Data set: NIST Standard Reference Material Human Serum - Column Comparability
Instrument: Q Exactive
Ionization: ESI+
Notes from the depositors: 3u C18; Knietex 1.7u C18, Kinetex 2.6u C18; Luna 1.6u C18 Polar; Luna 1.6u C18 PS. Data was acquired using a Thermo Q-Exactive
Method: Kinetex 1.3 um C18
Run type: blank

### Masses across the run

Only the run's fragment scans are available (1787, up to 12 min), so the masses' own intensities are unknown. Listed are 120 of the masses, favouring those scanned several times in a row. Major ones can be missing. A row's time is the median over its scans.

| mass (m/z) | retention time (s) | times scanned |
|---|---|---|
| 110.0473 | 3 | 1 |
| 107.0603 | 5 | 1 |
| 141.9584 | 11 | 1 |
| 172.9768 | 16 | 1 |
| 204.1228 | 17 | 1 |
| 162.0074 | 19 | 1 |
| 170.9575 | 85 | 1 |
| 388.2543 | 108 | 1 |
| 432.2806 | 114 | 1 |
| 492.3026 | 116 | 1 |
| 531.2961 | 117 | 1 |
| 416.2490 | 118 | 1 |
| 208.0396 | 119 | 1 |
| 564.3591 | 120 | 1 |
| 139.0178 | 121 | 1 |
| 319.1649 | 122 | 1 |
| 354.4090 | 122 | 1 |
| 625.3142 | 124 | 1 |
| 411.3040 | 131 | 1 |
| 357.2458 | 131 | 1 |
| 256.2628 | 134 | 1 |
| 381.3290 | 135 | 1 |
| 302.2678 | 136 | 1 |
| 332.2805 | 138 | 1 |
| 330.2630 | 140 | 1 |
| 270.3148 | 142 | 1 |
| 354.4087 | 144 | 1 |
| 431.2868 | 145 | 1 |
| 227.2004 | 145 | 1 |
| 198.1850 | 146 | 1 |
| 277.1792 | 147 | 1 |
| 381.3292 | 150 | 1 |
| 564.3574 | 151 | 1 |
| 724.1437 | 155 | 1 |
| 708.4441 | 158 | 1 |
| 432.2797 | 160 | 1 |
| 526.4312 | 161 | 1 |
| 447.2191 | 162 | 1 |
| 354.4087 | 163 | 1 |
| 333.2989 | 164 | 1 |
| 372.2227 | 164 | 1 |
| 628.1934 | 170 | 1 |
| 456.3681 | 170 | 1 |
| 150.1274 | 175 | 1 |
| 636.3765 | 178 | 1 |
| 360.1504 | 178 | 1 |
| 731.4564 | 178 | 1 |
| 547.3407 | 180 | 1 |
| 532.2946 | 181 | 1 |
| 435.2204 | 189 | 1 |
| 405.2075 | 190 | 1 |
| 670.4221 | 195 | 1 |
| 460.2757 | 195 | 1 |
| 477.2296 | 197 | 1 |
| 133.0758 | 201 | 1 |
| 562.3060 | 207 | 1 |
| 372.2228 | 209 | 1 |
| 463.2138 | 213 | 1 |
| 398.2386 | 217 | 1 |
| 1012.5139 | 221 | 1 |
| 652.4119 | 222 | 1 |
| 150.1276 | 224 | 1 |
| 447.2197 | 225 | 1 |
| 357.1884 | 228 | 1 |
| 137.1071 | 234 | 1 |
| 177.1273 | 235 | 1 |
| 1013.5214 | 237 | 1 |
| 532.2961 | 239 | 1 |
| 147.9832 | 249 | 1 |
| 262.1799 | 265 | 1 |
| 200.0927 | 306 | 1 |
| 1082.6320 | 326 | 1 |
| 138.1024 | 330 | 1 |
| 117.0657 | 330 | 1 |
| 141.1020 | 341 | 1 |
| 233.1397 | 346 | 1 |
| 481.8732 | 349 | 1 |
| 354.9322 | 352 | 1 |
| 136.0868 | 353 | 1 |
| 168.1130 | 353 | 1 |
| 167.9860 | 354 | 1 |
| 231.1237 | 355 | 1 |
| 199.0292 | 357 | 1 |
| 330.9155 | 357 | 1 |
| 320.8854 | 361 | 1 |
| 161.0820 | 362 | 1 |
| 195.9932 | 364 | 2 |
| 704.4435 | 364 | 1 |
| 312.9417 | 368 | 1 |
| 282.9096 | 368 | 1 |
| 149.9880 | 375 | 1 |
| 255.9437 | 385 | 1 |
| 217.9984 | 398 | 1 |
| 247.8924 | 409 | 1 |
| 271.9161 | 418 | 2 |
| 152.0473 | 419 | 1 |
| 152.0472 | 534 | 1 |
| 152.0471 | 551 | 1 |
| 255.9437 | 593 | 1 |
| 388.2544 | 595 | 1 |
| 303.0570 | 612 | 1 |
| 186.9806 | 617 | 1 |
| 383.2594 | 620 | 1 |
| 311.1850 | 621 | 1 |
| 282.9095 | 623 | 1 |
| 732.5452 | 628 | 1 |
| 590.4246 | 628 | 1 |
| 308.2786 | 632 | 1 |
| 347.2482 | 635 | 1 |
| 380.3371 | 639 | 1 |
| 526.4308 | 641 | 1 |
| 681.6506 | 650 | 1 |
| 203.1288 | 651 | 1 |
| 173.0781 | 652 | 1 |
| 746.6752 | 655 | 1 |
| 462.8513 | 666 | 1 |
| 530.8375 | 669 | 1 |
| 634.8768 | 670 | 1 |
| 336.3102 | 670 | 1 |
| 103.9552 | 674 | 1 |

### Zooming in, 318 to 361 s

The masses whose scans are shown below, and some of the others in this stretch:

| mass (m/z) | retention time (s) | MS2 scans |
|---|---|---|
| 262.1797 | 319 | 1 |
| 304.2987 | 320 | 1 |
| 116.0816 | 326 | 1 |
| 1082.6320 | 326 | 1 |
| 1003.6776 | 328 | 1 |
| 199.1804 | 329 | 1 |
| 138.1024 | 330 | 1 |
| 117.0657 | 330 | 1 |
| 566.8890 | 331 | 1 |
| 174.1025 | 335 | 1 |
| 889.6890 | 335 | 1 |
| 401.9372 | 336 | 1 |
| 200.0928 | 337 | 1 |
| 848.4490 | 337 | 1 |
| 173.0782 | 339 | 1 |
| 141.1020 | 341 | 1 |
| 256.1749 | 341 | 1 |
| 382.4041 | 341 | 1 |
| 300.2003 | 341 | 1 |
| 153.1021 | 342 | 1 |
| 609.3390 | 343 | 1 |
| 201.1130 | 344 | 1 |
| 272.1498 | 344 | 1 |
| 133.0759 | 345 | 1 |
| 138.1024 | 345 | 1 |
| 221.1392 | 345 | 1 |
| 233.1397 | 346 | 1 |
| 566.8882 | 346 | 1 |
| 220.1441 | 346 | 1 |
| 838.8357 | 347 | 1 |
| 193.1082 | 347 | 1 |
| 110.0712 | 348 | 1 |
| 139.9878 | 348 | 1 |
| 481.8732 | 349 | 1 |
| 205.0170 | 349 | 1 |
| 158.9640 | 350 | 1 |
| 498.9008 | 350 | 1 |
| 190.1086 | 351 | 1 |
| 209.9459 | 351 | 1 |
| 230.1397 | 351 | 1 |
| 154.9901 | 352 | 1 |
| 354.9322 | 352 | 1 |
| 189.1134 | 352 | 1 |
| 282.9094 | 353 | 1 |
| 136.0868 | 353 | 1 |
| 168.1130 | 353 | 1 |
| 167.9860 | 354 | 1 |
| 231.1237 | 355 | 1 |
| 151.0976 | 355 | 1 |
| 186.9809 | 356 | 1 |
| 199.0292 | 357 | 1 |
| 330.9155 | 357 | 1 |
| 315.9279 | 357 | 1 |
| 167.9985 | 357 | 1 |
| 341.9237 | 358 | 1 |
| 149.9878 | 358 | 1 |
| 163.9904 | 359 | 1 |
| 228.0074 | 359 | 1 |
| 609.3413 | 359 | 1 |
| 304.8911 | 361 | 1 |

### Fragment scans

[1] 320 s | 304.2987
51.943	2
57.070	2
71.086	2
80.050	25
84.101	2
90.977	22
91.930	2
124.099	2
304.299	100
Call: Likely Cetylpyridinium, CCCCCCCCCCCCCCCC[n+]1ccccc1 or a close isomer (C21H38N, [M]+). (p = 0.84). Class: Pyridines and derivatives.
Candidates for C21H38N [M]+, with the chance of each: Cetylpyridinium, CCCCCCCCCCCCCCCC[n+]1ccccc1 (46%); not listed (54%)
Assigned peaks: 57.070 C4H9+; 71.086 C5H11+; 80.050 C5H6N+; 304.299 precursor

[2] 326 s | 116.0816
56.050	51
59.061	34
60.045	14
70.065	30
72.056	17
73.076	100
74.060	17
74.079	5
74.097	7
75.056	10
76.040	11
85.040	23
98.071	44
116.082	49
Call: Ion C4H10N3O+, likely [M+H]+ of C4H9N3O; structure open. (p = 0.95).
Candidates for C4H9N3O [M+H]+, with the chance of each: CN1C(=N)NCC1O (in silico) (7%); 2-amino-1-methyl-4,5-dihydroimidazol-4-ol, CN1CC(O)N=C1N (5%); N,5-dimethyl-1,3,4-oxadiazolidin-2-imine, CN=C1NNC(C)O1 (3%); not listed (85%)
Assigned peaks: 56.050 C3H6N+ (CH4N2O lost); 59.061 C2H7N2+ (C2H3NO lost); 60.045 C2H6NO+ (C2H4N2 lost); 73.076 C3H9N2+ (HNCO lost); 74.060 C3H8NO+ (CH2N2 lost); 75.056 C2H7N2O+ (C2H3N lost); 85.040 C3H5N2O+ (CH5N lost); 98.071 C4H8N3+ (H2O lost); 116.082 precursor

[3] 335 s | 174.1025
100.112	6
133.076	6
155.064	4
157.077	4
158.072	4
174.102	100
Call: Ion formula C10H12N3+; adduct and structure open. (p = 0.92).
Assigned peaks: 133.076 C8H9N2+ (C2H3N lost); 157.077 C10H9N2+ (NH3 lost); 158.072 C9H8N3+ (CH4 lost); 174.102 precursor

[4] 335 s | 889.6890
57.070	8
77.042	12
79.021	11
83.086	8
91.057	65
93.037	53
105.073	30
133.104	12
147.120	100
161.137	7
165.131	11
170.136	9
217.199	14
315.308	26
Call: Low-mass fragments fit 83.086 C6H11+, 57.070 C4H9+. Formula: undetermined. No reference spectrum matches.

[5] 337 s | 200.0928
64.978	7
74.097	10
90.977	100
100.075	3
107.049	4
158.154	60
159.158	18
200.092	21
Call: Low-mass fragments fit 74.097 C4H12N+. Formula: undetermined. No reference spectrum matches.

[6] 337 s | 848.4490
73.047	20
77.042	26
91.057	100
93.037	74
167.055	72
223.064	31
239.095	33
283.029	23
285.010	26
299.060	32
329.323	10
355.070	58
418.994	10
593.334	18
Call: Reads as siloxane background ion. (p = 0.95)

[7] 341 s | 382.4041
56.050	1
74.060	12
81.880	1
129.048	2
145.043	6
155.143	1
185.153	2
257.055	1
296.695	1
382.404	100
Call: Ion C25H52NO+, likely [M+H]+ of C25H51NO; structure open. (p = 0.71).
Assigned peaks: 56.050 C3H6N+; 74.060 C3H8NO+; 155.143 C10H19O+; 382.404 precursor

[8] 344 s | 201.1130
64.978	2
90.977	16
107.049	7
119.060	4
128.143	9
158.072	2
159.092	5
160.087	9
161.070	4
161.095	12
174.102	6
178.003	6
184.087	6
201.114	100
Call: Ion formula probably C11H13N4+. The call may need more than this one scan. (p = 0.75).
Assigned peaks: 119.060 C7H7N2+ (C4H6N2 lost); 159.092 C10H11N2+ (CH2N2 lost); 160.087 C9H10N3+ (C2H3N lost); 161.095 C9H11N3+•; 174.102 C10H12N3+ (HCN lost); 184.087 C11H10N3+ (NH3 lost); 201.114 precursor

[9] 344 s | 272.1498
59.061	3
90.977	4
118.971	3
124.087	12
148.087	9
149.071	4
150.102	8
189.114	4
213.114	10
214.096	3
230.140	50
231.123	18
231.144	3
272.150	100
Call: Mass differences fit C2H2O to 230.140. Low-mass fragments fit 150.102 C8H12N3+, 148.087 C8H10N3+, 124.087 C6H10N3+, 59.061 C2H7N2+. Formula: undetermined. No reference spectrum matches.

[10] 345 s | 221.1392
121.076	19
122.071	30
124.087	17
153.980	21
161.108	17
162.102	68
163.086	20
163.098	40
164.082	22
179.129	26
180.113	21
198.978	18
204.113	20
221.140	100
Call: Ion formula C11H17N4O+; adduct and structure open. This ion alone may not settle the call. (p = 0.97).
Assigned peaks: 121.076 C7H9N2+; 122.071 C6H8N3+ (C5H9NO lost); 124.087 C6H10N3+ (C5H7NO lost); 161.108 C10H13N2+ (CH4N2O lost); 162.102 C9H12N3+ (C2H5NO lost); 163.086 C9H11N2O+ (C2H6N2 lost); 163.098 C8H11N4+ (C3H6O lost); 164.082 C8H10N3O+ (C3H7N lost); 179.129 C9H15N4+ (C2H2O lost); 180.113 C9H14N3O+ (C2H3N lost); 204.113 C11H14N3O+ (NH3 lost); 221.140 precursor

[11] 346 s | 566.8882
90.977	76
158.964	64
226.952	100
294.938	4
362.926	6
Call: Reads as salt cluster ion. (p = 0.80)

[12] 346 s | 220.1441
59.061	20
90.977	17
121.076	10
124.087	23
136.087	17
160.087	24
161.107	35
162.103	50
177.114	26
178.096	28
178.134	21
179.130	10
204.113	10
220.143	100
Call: Mass differences fit C2H2O to 178.134. Low-mass fragments fit 162.103 C9H12N3+, 161.107 C10H13N2+, 160.087 C9H10N3+, 136.087 C7H10N3+, 124.087 C6H10N3+, 121.076 C7H9N2+, 59.061 C2H7N2+. Formula: undetermined. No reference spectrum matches.

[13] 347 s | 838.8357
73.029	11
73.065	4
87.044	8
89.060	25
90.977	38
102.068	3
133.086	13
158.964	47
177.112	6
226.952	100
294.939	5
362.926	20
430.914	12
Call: Low-mass fragments fit 133.086 C6H13O3+, 89.060 C4H9O2+, 87.044 C4H7O2+, 73.029 C3H5O2+. Possible markers: 89.060 (polyethylene glycol unit). Formula: undetermined. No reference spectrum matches.

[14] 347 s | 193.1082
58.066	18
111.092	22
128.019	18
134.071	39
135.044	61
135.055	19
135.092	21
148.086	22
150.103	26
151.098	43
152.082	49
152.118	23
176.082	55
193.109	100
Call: Ion formula probably C9H13N4O+. The call may need more than this one scan. (p = 0.68).
Assigned peaks: 58.066 C3H8N+; 111.092 C6H11N2+ (C3H2N2O lost); 134.071 C7H8N3+ (C2H5NO lost); 135.055 C7H7N2O+ (C2H6N2 lost); 135.092 C8H11N2+ (CH2N2O lost); 148.086 C8H10N3+ (CH3NO lost); 150.103 C8H12N3+ (HNCO lost); 151.098 C7H11N4+ (C2H2O lost); 152.082 C7H10N3O+ (C2H3N lost); 176.082 C9H10N3O+ (NH3 lost); 193.109 precursor

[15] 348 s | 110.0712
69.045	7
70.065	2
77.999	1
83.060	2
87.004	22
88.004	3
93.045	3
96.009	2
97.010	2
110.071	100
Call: Ion formula probably C5H8N3+.

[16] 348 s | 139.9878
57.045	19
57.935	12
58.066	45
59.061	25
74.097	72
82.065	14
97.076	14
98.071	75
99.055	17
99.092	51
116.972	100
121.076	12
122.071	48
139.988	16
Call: Reads as inorganic or metal-containing ion. A better scan would help confirm this. (p = 0.78)

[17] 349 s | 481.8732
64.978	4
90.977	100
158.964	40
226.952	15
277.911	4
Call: Reads as inorganic or metal-containing ion. (p = 0.80)

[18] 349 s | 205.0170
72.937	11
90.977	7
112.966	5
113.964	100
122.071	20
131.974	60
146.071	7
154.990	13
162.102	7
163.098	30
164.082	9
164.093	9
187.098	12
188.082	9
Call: Reads as inorganic or metal-containing ion. A better scan would help confirm this. (p = 0.78)

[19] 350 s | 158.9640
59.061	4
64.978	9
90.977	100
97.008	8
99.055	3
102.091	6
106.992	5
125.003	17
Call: Reads as salt cluster ion. (p = 0.80)

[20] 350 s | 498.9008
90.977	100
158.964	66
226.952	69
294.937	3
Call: Reads as salt cluster ion. (p = 0.96)

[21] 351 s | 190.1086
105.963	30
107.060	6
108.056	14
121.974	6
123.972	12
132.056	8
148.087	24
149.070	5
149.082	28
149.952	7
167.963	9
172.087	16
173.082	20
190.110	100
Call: Ion formula probably C9H12N5+. (p = 0.78).
Assigned peaks: 107.060 C6H7N2+ (C3H5N3 lost); 108.056 C5H6N3+ (C4H6N2 lost); 132.056 C7H6N3+ (C2H6N2 lost); 148.087 C8H10N3+ (CH2N2 lost); 149.070 C6H7N5+•; 149.082 C7H9N4+ (C2H3N lost); 173.082 C9H9N4+ (NH3 lost); 190.110 precursor

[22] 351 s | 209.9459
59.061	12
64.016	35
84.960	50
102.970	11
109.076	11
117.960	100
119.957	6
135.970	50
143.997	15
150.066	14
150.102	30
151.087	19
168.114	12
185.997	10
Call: Formula: undetermined. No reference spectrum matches.

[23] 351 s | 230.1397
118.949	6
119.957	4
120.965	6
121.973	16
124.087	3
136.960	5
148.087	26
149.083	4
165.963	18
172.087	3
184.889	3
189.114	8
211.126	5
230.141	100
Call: Ion formula probably C12H16N5+.

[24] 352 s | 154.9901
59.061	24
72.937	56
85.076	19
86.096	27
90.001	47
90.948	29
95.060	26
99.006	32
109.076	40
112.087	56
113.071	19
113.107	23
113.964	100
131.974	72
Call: Likely iron adduct ion: FeC4H7N2O+. A better scan would help confirm this. (p = 0.91)

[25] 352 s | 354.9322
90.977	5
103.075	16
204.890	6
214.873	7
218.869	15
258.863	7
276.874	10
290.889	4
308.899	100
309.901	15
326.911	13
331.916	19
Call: Reads as inorganic or metal-containing ion. (p = 0.80)

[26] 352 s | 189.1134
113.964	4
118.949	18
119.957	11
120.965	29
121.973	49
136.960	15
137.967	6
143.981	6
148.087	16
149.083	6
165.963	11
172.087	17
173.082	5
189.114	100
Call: Ion formula probably C10H13N4+. Possibly formed in the source.

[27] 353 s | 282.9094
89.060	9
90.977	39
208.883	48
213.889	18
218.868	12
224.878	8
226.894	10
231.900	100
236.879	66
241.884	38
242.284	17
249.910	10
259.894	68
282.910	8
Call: Reads as inorganic or metal-containing ion. (p = 0.80)

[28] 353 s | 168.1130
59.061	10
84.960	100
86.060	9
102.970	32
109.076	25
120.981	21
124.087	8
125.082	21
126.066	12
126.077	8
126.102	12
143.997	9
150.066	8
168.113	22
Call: Ion formula C8H14N3O+; adduct and structure open. A better scan would help confirm this. Much of the strong signal is not assigned to this ion.

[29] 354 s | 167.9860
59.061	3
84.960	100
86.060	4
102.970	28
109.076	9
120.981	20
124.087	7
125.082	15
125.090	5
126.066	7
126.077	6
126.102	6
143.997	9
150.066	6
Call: Formula: undetermined. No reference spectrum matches.

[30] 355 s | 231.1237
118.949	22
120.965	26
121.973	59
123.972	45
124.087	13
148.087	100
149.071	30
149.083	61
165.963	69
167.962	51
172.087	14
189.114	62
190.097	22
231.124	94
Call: Ion formula probably C12H15N4O+. (p = 0.77).
Assigned peaks: 124.087 C6H10N3+; 148.087 C8H10N3+ (C4H5NO lost); 149.071 C8H9N2O+ (C4H6N2 lost); 149.083 C7H9N4+ (C5H6O lost); 172.087 C10H10N3+ (C2H5NO lost); 189.114 C10H13N4+ (C2H2O lost); 190.097 C10H12N3O+ (C2H3N lost); 231.124 precursor

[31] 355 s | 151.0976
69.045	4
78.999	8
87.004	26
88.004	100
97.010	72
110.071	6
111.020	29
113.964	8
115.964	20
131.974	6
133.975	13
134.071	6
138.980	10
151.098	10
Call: Ion formula probably C7H11N4+. This ion alone may not settle the call. Much of the strong signal is not assigned to this ion.

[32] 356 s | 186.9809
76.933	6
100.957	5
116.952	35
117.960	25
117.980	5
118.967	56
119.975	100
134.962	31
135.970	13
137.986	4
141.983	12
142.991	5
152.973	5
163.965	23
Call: Reads as inorganic or metal-containing ion. (p = 0.80)

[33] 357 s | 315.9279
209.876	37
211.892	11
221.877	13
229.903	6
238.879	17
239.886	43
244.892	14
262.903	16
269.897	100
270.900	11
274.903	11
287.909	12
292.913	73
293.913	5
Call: Reads as inorganic or metal-containing ion. (p = 0.80)

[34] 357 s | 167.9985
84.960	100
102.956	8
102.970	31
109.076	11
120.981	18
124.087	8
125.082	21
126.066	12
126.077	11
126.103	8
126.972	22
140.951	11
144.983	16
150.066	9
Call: Reads as inorganic or metal-containing ion. A better scan would help confirm this. (p = 0.78)

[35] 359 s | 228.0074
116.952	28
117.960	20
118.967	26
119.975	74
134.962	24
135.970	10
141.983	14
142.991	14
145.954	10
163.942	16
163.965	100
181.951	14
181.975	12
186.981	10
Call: Reads as inorganic or metal-containing ion. (p = 0.80)

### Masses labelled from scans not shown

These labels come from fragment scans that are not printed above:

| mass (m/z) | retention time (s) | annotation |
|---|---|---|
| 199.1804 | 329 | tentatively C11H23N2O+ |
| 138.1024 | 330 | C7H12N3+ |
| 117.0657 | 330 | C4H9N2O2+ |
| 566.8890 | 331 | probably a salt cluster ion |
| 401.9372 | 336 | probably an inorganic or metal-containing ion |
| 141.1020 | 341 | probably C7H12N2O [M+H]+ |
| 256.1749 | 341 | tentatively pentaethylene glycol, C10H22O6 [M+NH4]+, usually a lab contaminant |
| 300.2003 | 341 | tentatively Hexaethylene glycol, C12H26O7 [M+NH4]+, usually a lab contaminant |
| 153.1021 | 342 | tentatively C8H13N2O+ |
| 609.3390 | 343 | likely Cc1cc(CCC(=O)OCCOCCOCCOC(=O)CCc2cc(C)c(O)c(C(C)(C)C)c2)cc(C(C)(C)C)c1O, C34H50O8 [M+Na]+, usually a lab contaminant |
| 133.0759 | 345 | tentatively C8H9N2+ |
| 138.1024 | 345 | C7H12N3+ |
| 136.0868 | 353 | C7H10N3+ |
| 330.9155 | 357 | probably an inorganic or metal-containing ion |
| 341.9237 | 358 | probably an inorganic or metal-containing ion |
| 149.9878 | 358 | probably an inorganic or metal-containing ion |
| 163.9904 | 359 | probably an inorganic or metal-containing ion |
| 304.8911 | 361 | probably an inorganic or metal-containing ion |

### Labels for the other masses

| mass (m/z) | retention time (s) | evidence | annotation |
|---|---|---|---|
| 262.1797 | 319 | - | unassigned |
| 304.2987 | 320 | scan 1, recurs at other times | likely Cetylpyridinium or an isomer, C21H38N [M]+, usually a lab contaminant (perhaps background, or a peak's tail) |
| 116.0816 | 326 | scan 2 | probably C4H9N3O [M+H]+ |
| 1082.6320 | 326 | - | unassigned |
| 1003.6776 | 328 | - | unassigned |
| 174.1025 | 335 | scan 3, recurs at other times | C10H12N3+ (perhaps background, or a peak's tail) |
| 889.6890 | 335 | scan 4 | unassigned |
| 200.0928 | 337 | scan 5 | unassigned |
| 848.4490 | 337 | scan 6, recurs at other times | probably a siloxane background ion (perhaps background, or a peak's tail) |
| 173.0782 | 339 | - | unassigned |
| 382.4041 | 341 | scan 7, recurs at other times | probably C25H51NO [M+H]+ (perhaps background, or a peak's tail) |
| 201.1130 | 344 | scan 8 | tentatively C11H13N4+ |
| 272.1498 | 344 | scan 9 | unassigned |
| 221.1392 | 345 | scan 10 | probably C11H17N4O+ |
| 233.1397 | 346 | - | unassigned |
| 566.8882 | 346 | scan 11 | probably a salt cluster ion |
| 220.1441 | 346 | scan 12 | unassigned |
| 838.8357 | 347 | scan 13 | unassigned |
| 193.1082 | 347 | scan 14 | tentatively C9H13N4O+ |
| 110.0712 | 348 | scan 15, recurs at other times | tentatively C5H8N3+ (perhaps background, or a peak's tail) |
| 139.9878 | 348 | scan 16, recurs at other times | probably an inorganic or metal-containing ion (perhaps background, or a peak's tail) |
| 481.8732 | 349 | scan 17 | probably an inorganic or metal-containing ion |
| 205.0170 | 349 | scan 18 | probably an inorganic or metal-containing ion |
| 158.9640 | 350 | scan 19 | probably a salt cluster ion |
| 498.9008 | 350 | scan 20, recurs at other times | probably a salt cluster ion (perhaps background, or a peak's tail) |
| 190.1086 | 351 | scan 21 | tentatively C9H12N5+ |
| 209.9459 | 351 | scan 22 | unassigned |
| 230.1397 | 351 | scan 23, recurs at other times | tentatively C12H16N5+ (perhaps background, or a peak's tail) |
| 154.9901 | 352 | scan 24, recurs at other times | probably an iron adduct ion (perhaps background, or a peak's tail) |
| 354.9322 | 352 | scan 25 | probably an inorganic or metal-containing ion |
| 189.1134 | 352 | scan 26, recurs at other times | tentatively C10H13N4+ (perhaps background, or a peak's tail) |
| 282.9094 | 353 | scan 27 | probably an inorganic or metal-containing ion |
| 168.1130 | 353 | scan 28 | probably C8H14N3O+ (the spectrum may be mixed) |
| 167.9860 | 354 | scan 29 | unassigned |
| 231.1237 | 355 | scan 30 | tentatively C12H15N4O+ |
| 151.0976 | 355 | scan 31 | tentatively C7H11N4+ (the spectrum may be mixed) |
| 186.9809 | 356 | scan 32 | probably an inorganic or metal-containing ion |
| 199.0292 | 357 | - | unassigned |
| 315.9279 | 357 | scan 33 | probably an inorganic or metal-containing ion |
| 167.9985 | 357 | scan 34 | probably an inorganic or metal-containing ion |
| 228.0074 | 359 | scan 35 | probably an inorganic or metal-containing ion |
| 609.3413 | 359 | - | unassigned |